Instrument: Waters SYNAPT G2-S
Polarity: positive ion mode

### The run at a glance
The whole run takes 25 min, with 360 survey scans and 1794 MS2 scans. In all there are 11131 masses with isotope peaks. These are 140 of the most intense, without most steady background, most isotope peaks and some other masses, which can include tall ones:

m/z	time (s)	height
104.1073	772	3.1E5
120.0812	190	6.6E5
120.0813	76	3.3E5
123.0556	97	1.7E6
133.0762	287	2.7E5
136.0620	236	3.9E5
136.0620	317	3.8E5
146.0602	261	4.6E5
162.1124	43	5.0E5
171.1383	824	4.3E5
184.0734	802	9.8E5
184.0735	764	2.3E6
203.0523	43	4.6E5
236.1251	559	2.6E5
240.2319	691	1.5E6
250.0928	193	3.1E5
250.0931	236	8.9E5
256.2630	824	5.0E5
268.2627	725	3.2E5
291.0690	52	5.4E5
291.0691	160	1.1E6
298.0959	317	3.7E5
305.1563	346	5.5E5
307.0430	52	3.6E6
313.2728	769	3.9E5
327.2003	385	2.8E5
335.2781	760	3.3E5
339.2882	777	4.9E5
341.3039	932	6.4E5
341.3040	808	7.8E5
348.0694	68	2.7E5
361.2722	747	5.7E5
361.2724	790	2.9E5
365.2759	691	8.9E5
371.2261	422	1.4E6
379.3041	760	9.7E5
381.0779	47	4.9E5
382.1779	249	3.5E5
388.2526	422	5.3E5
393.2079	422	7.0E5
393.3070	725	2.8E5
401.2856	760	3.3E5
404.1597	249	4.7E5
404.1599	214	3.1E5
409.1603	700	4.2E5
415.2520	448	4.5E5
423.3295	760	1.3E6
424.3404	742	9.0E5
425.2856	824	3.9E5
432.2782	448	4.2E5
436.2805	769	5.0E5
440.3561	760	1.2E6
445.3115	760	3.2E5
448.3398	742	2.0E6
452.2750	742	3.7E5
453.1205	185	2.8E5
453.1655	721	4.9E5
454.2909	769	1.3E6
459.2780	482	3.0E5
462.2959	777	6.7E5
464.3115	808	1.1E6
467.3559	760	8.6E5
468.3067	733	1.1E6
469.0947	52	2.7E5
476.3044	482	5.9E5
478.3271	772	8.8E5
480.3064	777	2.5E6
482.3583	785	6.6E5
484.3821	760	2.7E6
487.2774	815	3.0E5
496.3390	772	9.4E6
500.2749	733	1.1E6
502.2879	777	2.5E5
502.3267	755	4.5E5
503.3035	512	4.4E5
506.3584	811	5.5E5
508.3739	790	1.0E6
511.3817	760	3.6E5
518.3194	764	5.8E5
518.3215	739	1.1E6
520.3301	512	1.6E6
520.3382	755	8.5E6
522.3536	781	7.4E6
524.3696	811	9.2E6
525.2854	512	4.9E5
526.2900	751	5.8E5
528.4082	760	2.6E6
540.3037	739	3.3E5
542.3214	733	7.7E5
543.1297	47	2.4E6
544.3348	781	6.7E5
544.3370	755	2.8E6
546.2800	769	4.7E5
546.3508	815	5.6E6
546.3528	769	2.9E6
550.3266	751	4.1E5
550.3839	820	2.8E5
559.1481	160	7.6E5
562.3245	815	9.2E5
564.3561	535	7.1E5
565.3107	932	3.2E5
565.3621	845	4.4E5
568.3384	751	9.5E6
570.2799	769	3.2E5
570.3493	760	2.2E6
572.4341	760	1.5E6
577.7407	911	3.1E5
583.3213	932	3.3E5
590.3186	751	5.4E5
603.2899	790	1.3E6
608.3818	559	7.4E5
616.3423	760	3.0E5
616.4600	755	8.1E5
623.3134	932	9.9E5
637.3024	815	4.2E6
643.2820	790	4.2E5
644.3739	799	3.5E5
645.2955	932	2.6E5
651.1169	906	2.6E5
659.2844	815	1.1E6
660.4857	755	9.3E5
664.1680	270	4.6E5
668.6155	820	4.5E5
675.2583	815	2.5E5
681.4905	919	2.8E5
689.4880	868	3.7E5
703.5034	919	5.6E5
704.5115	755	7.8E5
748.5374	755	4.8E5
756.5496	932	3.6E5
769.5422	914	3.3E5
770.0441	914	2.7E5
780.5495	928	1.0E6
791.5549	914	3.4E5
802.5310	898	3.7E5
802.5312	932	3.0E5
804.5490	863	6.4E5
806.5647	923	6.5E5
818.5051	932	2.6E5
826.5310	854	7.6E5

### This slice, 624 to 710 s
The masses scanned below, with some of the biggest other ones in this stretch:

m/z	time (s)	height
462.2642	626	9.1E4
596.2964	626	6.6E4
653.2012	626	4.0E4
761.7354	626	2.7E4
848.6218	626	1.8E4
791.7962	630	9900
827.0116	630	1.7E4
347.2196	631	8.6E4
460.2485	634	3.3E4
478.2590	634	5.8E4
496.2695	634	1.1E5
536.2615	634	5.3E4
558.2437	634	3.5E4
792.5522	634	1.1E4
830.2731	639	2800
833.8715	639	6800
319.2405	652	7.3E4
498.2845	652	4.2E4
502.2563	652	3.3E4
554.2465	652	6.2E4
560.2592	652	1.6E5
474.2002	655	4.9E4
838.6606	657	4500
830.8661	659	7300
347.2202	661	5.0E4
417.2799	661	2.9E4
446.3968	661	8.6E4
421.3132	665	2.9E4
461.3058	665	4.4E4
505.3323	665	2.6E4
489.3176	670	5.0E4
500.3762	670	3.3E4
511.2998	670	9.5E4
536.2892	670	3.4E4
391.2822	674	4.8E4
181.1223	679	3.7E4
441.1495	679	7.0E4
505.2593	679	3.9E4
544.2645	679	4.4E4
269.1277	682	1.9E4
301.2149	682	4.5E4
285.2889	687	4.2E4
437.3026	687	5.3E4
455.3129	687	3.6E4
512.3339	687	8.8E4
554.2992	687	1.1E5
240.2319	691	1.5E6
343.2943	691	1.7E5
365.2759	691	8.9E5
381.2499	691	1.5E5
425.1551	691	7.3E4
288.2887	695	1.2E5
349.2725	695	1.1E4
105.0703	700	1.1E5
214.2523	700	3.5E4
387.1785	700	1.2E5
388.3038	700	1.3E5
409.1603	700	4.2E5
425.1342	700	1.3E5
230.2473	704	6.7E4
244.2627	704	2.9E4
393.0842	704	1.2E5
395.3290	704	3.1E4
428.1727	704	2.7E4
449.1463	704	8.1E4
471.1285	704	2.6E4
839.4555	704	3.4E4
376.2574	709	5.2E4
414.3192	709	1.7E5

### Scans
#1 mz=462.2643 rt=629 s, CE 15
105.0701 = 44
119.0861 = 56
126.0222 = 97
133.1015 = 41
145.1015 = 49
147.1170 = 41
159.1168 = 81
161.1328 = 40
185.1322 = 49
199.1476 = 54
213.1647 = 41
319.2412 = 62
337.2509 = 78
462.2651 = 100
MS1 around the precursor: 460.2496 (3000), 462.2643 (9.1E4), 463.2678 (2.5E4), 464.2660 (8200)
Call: Ion formula probably C26H40NO4S+.
Fragment ions:
- 105.0701: C8H9+
- 119.0861: C9H11+
- 126.0222: C2H8NO3S+
- 133.1015: C10H13+
- 145.1015: C11H13+
- 147.1170: C11H15+
- 159.1168: C12H15+
- 161.1328: C12H17+
- 185.1322: C14H17+
- 199.1476: C15H19+
- 213.1647: C16H21+
- 319.2412: C24H31+
- 337.2509: C24H33O+ loss of C2H7NO3S
- 462.2651: C26H40NO4S+ precursor

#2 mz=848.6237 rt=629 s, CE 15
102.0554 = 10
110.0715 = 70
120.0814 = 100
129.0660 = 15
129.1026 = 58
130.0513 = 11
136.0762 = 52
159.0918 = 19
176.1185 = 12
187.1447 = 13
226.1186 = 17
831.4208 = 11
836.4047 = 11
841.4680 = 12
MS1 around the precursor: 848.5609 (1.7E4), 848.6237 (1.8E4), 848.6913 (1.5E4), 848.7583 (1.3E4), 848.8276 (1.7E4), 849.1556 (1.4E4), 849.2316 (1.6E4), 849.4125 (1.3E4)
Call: By mass alone: 159.0918 C10H11N2+, 136.0762 C8H10NO+, 129.1026 C6H13N2O+, 129.0660 C5H9N2O2+, 120.0814 C8H10N+, 102.0554 C4H8NO2+. No formula scored well. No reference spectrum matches. The spectrum may be mixed.

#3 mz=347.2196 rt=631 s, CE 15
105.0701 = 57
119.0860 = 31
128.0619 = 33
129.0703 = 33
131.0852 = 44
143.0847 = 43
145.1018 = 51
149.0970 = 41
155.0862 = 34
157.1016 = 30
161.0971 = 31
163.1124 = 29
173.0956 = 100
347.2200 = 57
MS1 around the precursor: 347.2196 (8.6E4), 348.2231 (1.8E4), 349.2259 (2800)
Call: C21H31O4+; most likely C21H30O4 as [M+H]+. No structure assigned. Likely class: Steroids and steroid derivatives.
Chance of each structure for C21H30O4 [M+H]+:
- CC(=O)C1(O)CCC2C3CC=C4CC(=O)CCC4(C)C3C(O)CC21C: 12%
- CC(=O)C1(O)CCC2C3C(=O)C=C4CC(O)CCC4(C)C3CCC21C: 6%
- CC(=O)C1CCC2C3C(=O)C=C4CC(O)CCC4(C)C3C(O)CC12C: 5%
- something else: 77%
Fragment ions:
- 105.0701: C8H9+
- 119.0860: C9H11+
- 128.0619: C10H8+•
- 129.0703: C10H9+
- 131.0852: C10H11+
- 143.0847: C11H11+
- 145.1018: C11H13+
- 149.0970: C10H13O+ loss of C11H18O3
- 155.0862: C12H11+ loss of C9H20O4
- 157.1016: C12H13+ loss of C9H18O4
- 161.0971: C11H13O+ loss of C10H18O3
- 163.1124: C11H15O+ loss of C10H16O3
- 173.0956: C12H13O+ loss of C9H18O3
- 347.2200: C21H31O4+ precursor

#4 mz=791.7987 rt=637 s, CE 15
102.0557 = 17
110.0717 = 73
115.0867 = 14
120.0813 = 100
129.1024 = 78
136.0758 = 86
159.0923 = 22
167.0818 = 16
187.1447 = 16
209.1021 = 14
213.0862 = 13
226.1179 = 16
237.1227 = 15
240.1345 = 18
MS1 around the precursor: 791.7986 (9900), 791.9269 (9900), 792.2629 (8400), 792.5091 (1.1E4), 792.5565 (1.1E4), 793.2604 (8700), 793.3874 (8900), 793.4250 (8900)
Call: By mass alone: 129.1024 C6H13N2O+, 120.0813 C8H10N+, 115.0867 C5H11N2O+, 102.0557 C4H8NO2+. No formula scored well. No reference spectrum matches. The spectrum may be mixed.

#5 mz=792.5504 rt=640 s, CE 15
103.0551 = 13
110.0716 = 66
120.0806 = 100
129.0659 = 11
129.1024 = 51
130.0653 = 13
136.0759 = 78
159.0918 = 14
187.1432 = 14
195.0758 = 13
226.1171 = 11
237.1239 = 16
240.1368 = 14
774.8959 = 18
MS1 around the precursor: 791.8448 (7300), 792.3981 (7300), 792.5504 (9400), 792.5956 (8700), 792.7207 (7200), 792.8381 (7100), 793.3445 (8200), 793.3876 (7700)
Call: By mass alone: 159.0918 C10H11N2+, 136.0759 C8H10NO+, 130.0653 C9H8N+, 129.1024 C6H13N2O+, 129.0659 C5H9N2O2+, 120.0806 C8H10N+, 103.0551 C8H7+. No formula scored well. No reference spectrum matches. The spectrum may be mixed.

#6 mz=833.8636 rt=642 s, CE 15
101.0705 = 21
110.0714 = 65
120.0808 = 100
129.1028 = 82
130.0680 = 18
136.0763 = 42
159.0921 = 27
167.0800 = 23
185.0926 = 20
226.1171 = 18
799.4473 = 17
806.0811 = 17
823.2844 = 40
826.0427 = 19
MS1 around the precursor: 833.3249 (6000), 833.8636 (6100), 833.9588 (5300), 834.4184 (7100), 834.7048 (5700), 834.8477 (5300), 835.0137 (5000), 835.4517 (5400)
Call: By mass alone: 159.0921 C10H11N2+, 136.0763 C8H10NO+, 129.1028 C6H13N2O+, 120.0808 C8H10N+, 101.0705 C4H9N2O+. No formula scored well. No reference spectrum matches. The spectrum may be mixed.

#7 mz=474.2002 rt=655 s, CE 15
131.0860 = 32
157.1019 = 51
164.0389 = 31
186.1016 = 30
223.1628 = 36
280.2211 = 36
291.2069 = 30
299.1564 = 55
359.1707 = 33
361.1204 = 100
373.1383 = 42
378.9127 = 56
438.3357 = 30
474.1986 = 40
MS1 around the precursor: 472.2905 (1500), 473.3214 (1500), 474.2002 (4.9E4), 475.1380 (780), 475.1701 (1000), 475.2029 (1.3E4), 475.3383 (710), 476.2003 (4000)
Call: By mass alone: 157.1019 C12H13+, 131.0860 C10H11+. No formula scored well. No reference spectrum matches.

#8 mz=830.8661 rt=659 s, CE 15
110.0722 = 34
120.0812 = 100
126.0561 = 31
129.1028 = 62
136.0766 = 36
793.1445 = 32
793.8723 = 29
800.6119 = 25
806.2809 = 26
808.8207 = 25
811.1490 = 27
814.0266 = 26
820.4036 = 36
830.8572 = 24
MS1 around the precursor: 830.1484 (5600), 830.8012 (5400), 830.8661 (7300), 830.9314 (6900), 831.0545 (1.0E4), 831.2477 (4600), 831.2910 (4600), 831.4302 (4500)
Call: By mass alone: 136.0766 C8H10NO+, 129.1028 C6H13N2O+, 120.0812 C8H10N+. No formula scored well. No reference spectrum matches. The spectrum may be mixed.

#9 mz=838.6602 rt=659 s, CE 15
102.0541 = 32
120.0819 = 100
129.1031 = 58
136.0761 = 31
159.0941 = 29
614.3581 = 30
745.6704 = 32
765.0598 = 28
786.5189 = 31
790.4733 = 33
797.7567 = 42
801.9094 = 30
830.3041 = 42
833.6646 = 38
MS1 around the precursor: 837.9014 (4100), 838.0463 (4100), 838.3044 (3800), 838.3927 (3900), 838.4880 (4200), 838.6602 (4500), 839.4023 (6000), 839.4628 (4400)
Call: By mass alone: 136.0761 C8H10NO+, 129.1031 C6H13N2O+. No formula scored well. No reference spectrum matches. The spectrum may be mixed.

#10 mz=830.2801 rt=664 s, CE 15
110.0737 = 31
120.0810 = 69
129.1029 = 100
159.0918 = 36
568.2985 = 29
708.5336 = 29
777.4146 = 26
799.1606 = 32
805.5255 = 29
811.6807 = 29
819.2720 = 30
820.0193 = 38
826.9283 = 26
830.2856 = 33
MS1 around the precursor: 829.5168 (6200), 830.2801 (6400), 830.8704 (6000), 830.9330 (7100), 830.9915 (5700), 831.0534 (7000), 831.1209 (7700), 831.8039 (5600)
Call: By mass alone: 159.0918 C10H11N2+, 129.1029 C6H13N2O+, 120.0810 C8H10N+. No formula scored well. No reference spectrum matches. The spectrum may be mixed.

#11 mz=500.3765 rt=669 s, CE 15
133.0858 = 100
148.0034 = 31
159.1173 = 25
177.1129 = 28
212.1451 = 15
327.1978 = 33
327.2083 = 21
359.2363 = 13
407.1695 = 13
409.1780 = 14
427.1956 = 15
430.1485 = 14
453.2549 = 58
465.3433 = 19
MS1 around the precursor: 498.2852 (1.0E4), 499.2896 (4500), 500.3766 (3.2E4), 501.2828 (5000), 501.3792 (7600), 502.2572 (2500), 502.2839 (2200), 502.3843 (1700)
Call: Neutral losses: H2O + NH3 to 465.3433. By mass alone: 159.1173 C12H15+. No formula scored well. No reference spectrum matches.

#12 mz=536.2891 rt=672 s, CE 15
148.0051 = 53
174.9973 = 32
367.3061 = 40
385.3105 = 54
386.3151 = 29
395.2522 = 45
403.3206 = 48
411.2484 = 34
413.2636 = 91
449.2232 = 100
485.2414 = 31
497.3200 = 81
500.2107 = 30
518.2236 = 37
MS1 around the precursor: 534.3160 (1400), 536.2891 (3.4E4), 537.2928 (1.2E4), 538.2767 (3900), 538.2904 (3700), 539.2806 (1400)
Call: No formula scored well. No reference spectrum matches.

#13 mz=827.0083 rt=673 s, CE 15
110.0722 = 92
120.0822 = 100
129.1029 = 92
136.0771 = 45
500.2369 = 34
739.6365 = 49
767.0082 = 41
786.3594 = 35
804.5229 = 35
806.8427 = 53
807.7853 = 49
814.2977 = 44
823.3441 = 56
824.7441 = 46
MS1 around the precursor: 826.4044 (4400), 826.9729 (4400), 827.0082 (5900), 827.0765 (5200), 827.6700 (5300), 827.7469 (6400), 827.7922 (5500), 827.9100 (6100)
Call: By mass alone: 129.1029 C6H13N2O+. No formula scored well. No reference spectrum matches. The spectrum may be mixed.

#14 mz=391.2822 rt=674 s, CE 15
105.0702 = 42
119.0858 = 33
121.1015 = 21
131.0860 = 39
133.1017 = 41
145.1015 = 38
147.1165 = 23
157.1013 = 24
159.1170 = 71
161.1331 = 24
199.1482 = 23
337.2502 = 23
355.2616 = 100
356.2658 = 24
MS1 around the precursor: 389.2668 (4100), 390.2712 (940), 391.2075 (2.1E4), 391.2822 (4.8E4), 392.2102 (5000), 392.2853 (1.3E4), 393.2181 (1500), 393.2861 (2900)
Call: C24H39O4+; most likely C24H38O4 as [M+H]+. No structure assigned. Likely class: Steroids and steroid derivatives.
Chance of each structure for C24H38O4 [M+H]+:
- CC(CCC(=O)O)C1CCC2C3CC(=O)C4CC(O)CCC4(C)C3CCC12C: 9%
- 3beta,7beta-Dihydroxychol-5-en-24-oic Acid, CC(CCC(=O)O)C1CCC2C3C(O)C=C4CC(O)CCC4(C)C3CCC12C: 5%
- something else: 86%
Fragment ions:
- 105.0702: C8H9+
- 119.0858: C9H11+
- 121.1015: C9H13+
- 131.0860: C10H11+
- 133.1017: C10H13+
- 145.1015: C11H13+
- 147.1165: C11H15+
- 157.1013: C12H13+
- 159.1170: C12H15+
- 161.1331: C12H17+
- 199.1482: C15H19+ loss of C9H20O4
- 355.2616: C24H35O2+ loss of 2 H2O

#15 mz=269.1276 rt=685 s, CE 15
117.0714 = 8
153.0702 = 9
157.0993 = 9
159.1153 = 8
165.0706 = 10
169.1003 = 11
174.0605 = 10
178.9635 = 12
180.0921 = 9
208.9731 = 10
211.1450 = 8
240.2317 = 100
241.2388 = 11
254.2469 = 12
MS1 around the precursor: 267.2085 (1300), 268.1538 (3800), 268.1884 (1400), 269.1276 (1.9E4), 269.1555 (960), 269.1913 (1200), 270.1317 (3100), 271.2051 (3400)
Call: No formula scored well. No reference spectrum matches.

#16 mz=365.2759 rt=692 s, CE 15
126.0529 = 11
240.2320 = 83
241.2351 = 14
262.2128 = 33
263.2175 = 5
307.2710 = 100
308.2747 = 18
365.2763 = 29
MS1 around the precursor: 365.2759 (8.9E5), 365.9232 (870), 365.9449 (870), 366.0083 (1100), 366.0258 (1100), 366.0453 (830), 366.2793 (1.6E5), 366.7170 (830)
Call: [M+Na]+ of C19H38N2O3: Lauramidopropyl betaine, CCCCCCCCCCCC(=O)NCCC[N+](C)(C)CC(=O)[O-], or an isomer much like it. Likely class: Carboxylic acids and derivatives.
Fragment ions:
- 126.0529: C4H9NNaO2+
- 240.2320: C15H30NO+ loss of C4H8NNaO2
- 262.2128: C15H29NNaO+ loss of C4H9NO2
- 307.2710: C17H36N2NaO+ loss of C2H2O2
- 365.2763: C19H38N2NaO3+ precursor

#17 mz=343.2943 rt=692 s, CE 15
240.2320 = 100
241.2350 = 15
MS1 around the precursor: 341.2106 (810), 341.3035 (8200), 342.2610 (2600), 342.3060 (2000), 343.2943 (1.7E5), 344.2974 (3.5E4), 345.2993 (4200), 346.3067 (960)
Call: Comes out with scan 16, and the two masses fit one molecule, C19H38N2O3, as [M+Na]+ there and [M+H]+ here. The ion is then C19H39N2O3+.
Fragment ions:
- 240.2320: C15H30NO+ loss of C4H9NO2

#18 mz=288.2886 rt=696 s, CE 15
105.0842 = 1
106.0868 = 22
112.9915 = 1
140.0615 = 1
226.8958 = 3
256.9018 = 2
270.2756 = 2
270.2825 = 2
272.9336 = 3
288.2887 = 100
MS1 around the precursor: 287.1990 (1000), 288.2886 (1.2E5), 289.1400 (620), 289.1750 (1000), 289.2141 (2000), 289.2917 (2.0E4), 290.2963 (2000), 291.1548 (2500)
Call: Ion formula C17H38NO2+; adduct and structure open.
Chance of each structure for C17H34O2 [M+NH4]+:
- Methyl hexadecanoate, CCCCCCCCCCCCCCCC(=O)OC: 24%
- FA 17:0, CCCCCCCCCCCCCCCCC(=O)O: 9%
- something else: 67%
Fragment ions:
- 106.0868: C4H12NO2+ loss of C13H26
- 288.2887: C17H38NO2+ precursor

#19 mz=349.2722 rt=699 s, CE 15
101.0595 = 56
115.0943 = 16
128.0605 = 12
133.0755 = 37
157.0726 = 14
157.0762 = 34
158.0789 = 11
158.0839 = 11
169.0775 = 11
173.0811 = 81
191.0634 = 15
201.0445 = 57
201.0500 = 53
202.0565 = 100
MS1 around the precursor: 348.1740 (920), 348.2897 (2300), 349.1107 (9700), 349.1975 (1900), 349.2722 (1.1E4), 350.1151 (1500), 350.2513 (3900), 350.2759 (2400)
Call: By mass alone: 133.0755 C8H9N2+. No formula scored well. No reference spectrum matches. The spectrum may be mixed.

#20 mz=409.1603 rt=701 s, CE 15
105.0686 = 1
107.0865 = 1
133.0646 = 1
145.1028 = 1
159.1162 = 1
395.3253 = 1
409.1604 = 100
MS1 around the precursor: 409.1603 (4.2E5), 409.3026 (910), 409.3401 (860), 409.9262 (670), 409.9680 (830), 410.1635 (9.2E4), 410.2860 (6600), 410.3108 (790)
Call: Ion formula probably C22H26NaO6+.
Fragment ions:
- 107.0865: C8H11+
- 133.0646: C9H9O+
- 159.1162: C12H15+
- 409.1604: C22H26NaO6+ precursor

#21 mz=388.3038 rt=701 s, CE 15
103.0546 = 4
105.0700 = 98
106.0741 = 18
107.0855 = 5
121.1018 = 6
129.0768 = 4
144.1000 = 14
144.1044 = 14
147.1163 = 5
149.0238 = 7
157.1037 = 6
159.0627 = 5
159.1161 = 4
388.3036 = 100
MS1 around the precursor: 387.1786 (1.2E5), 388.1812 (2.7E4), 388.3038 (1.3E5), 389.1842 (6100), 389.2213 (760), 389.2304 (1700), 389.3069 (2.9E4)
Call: Formula candidates: C21H42NO5+, score 0.55. Assuming C21H42NO5+: assigned product ions: 159.1161 C12H15+, 147.1163 C11H15+, 121.1018 C9H13+, 107.0855 C8H11+, 105.0700 C8H9+, 103.0546 C8H7+. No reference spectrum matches.

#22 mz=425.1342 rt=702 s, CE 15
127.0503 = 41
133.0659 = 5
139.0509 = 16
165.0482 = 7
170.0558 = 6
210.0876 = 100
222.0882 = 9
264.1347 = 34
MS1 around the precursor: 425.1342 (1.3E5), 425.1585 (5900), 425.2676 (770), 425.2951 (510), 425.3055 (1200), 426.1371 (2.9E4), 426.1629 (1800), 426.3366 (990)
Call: Elutes with scan 20, and together they fit one molecule, C22H26O6, as [M+Na]+ there and [M+K]+ here. The ion is then C22H26KO6+.

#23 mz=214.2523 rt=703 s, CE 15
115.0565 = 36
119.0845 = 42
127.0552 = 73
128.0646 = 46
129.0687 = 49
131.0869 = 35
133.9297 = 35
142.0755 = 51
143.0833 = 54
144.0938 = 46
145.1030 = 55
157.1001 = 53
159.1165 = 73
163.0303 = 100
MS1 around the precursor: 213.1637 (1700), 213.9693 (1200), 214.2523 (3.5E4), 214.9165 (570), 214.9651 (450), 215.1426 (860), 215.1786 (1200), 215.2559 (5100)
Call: Ion formula probably C14H32N+. Much of the strong signal is not assigned to this ion.

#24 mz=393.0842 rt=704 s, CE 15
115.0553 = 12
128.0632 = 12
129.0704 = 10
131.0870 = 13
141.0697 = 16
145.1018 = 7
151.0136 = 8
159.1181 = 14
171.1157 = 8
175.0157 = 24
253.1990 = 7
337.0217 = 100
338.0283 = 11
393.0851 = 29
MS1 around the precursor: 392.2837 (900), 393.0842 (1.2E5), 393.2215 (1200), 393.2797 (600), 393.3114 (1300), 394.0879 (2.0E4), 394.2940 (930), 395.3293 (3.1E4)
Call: By mass alone: 145.1018 C11H13+, 141.0697 C11H9+, 129.0704 C10H9+. No formula scored well. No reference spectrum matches.

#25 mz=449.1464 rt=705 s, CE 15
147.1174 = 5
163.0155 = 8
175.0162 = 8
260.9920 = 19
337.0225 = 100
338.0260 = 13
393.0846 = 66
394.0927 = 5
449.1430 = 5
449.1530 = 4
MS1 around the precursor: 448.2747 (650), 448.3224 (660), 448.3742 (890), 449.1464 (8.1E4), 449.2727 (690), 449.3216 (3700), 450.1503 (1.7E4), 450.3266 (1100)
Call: Ion formula probably C19H31O8P2+.
Chance of each structure for C19H30O8P2 [M+H]+:
- CC(C)(C)c1ccc(OP2(=O)OCC3(COP(=O)(O)OC3)CO2)c(C(C)(C)C)c1: 31%
- something else: 69%
Fragment ions:
- 147.1174: C11H15+
- 163.0155: C5H8O4P+
- 175.0162: C6H8O4P+
- 260.9920: C5H11O8P2+ loss of C14H20
- 337.0225: C11H15O8P2+ loss of C8H16
- 393.0846: C15H23O8P2+ loss of C4H8
- 449.1530: C19H31O8P2+ precursor

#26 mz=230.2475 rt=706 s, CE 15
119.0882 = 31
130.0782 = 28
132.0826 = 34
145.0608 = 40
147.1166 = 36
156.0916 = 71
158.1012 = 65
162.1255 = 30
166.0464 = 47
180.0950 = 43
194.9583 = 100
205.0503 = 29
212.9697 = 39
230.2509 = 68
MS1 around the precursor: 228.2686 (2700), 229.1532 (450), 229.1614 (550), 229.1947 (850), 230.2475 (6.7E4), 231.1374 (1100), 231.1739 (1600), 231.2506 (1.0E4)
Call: No formula scored well. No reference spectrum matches.

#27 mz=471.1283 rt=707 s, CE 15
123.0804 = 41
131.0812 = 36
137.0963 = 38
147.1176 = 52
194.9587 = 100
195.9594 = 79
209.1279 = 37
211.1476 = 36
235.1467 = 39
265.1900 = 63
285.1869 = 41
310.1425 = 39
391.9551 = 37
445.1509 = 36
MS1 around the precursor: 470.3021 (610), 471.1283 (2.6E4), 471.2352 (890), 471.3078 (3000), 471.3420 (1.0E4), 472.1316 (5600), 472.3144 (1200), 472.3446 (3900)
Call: Ion formula probably C19H30NaO8P2+. Another ion of the same compound would help confirm this.

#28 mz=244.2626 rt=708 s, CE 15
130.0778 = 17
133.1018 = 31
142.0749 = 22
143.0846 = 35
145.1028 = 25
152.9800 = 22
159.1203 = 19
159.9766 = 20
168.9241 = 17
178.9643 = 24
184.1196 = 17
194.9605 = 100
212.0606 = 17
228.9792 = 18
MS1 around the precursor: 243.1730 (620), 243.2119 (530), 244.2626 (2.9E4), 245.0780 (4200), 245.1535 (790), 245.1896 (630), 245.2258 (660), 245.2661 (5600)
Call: Ion formula probably C15H34NO+. A better scan would help confirm this. Much of the strong signal is not assigned to this ion.

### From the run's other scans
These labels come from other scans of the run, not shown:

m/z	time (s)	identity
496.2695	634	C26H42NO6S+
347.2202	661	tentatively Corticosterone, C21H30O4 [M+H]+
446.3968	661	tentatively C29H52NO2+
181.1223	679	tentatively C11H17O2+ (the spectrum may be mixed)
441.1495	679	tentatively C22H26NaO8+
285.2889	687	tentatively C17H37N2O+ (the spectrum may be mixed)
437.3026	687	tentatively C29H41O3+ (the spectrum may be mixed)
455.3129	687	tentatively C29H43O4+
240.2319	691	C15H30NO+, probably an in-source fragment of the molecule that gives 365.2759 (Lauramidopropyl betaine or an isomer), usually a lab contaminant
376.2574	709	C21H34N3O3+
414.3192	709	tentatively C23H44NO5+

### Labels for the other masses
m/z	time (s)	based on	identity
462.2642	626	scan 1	tentatively C26H40NO4S+
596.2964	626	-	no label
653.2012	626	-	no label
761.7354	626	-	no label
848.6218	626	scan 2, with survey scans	probably an isotope peak of 848.2833
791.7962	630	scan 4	no label
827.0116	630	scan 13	no label
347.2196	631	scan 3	probably C21H30O4 [M+H]+
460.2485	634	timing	probably [M+H-2H2O]+ of the molecule that gives 496.2695 (C26H41NO6S)
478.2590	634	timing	probably [M+H-H2O]+ of the molecule that gives 496.2695 (C26H41NO6S)
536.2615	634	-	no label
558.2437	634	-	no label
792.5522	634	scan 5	no label
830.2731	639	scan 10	no label
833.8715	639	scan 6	no label
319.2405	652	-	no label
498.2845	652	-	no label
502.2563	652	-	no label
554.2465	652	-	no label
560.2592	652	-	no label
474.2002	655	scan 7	no label
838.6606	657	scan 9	no label
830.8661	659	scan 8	no label
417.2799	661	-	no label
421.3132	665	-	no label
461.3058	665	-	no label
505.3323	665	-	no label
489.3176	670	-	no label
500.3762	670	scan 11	no label
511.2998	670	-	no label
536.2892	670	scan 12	no label
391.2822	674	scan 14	probably C24H38O4 [M+H]+
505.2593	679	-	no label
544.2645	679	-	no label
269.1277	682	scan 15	no label
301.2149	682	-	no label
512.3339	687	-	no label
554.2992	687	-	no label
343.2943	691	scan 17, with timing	probably [M+H]+ of the molecule that gives 365.2759 (Lauramidopropyl betaine or an isomer), usually a lab contaminant
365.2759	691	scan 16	Lauramidopropyl betaine or an isomer, C19H38N2O3 [M+Na]+, usually a lab contaminant
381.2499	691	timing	probably [M+K]+ of the molecule that gives 365.2759 (Lauramidopropyl betaine or an isomer), usually a lab contaminant
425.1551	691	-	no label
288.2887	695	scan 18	C17H38NO2+
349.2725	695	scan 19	no label
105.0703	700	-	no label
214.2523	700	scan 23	tentatively C14H32N+ (the spectrum may be mixed)
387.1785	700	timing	probably [M+H]+ of the molecule that gives 409.1603 (tentatively C22H26O6)
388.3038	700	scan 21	no label
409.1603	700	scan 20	tentatively C22H26NaO6+, which with 387.1785 and 425.1342 fits [M+Na]+ of C22H26O6
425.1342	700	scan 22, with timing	probably [M+K]+ of the molecule that gives 409.1603 (tentatively C22H26O6)
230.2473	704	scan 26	no label
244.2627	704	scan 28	tentatively C15H34NO+ (the spectrum may be mixed)
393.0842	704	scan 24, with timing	probably an in-source fragment of the molecule that gives 449.1463 (tentatively C19H31O8P2+)
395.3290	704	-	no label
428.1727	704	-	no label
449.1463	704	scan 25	tentatively C19H31O8P2+
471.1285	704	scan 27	tentatively C19H30NaO8P2+
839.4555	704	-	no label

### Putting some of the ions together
- At 634 s, 3 masses probably come from one molecule, C26H41NO6S: 496.2695 [M+H]+, 478.2590 [M+H-H2O]+ and 460.2485 [M+H-2H2O]+.
- At 691 s, 4 masses probably come from one molecule, Lauramidopropyl betaine or an isomer (C19H38N2O3), usually a lab contaminant: 365.2759 [M+Na]+, 343.2943 [M+H]+, 381.2499 [M+K]+ and 240.2319 fragment.
- At 700 s, 3 masses probably come from one molecule, C22H26O6: 409.1603 [M+Na]+, 387.1785 [M+H]+ and 425.1342 [M+K]+.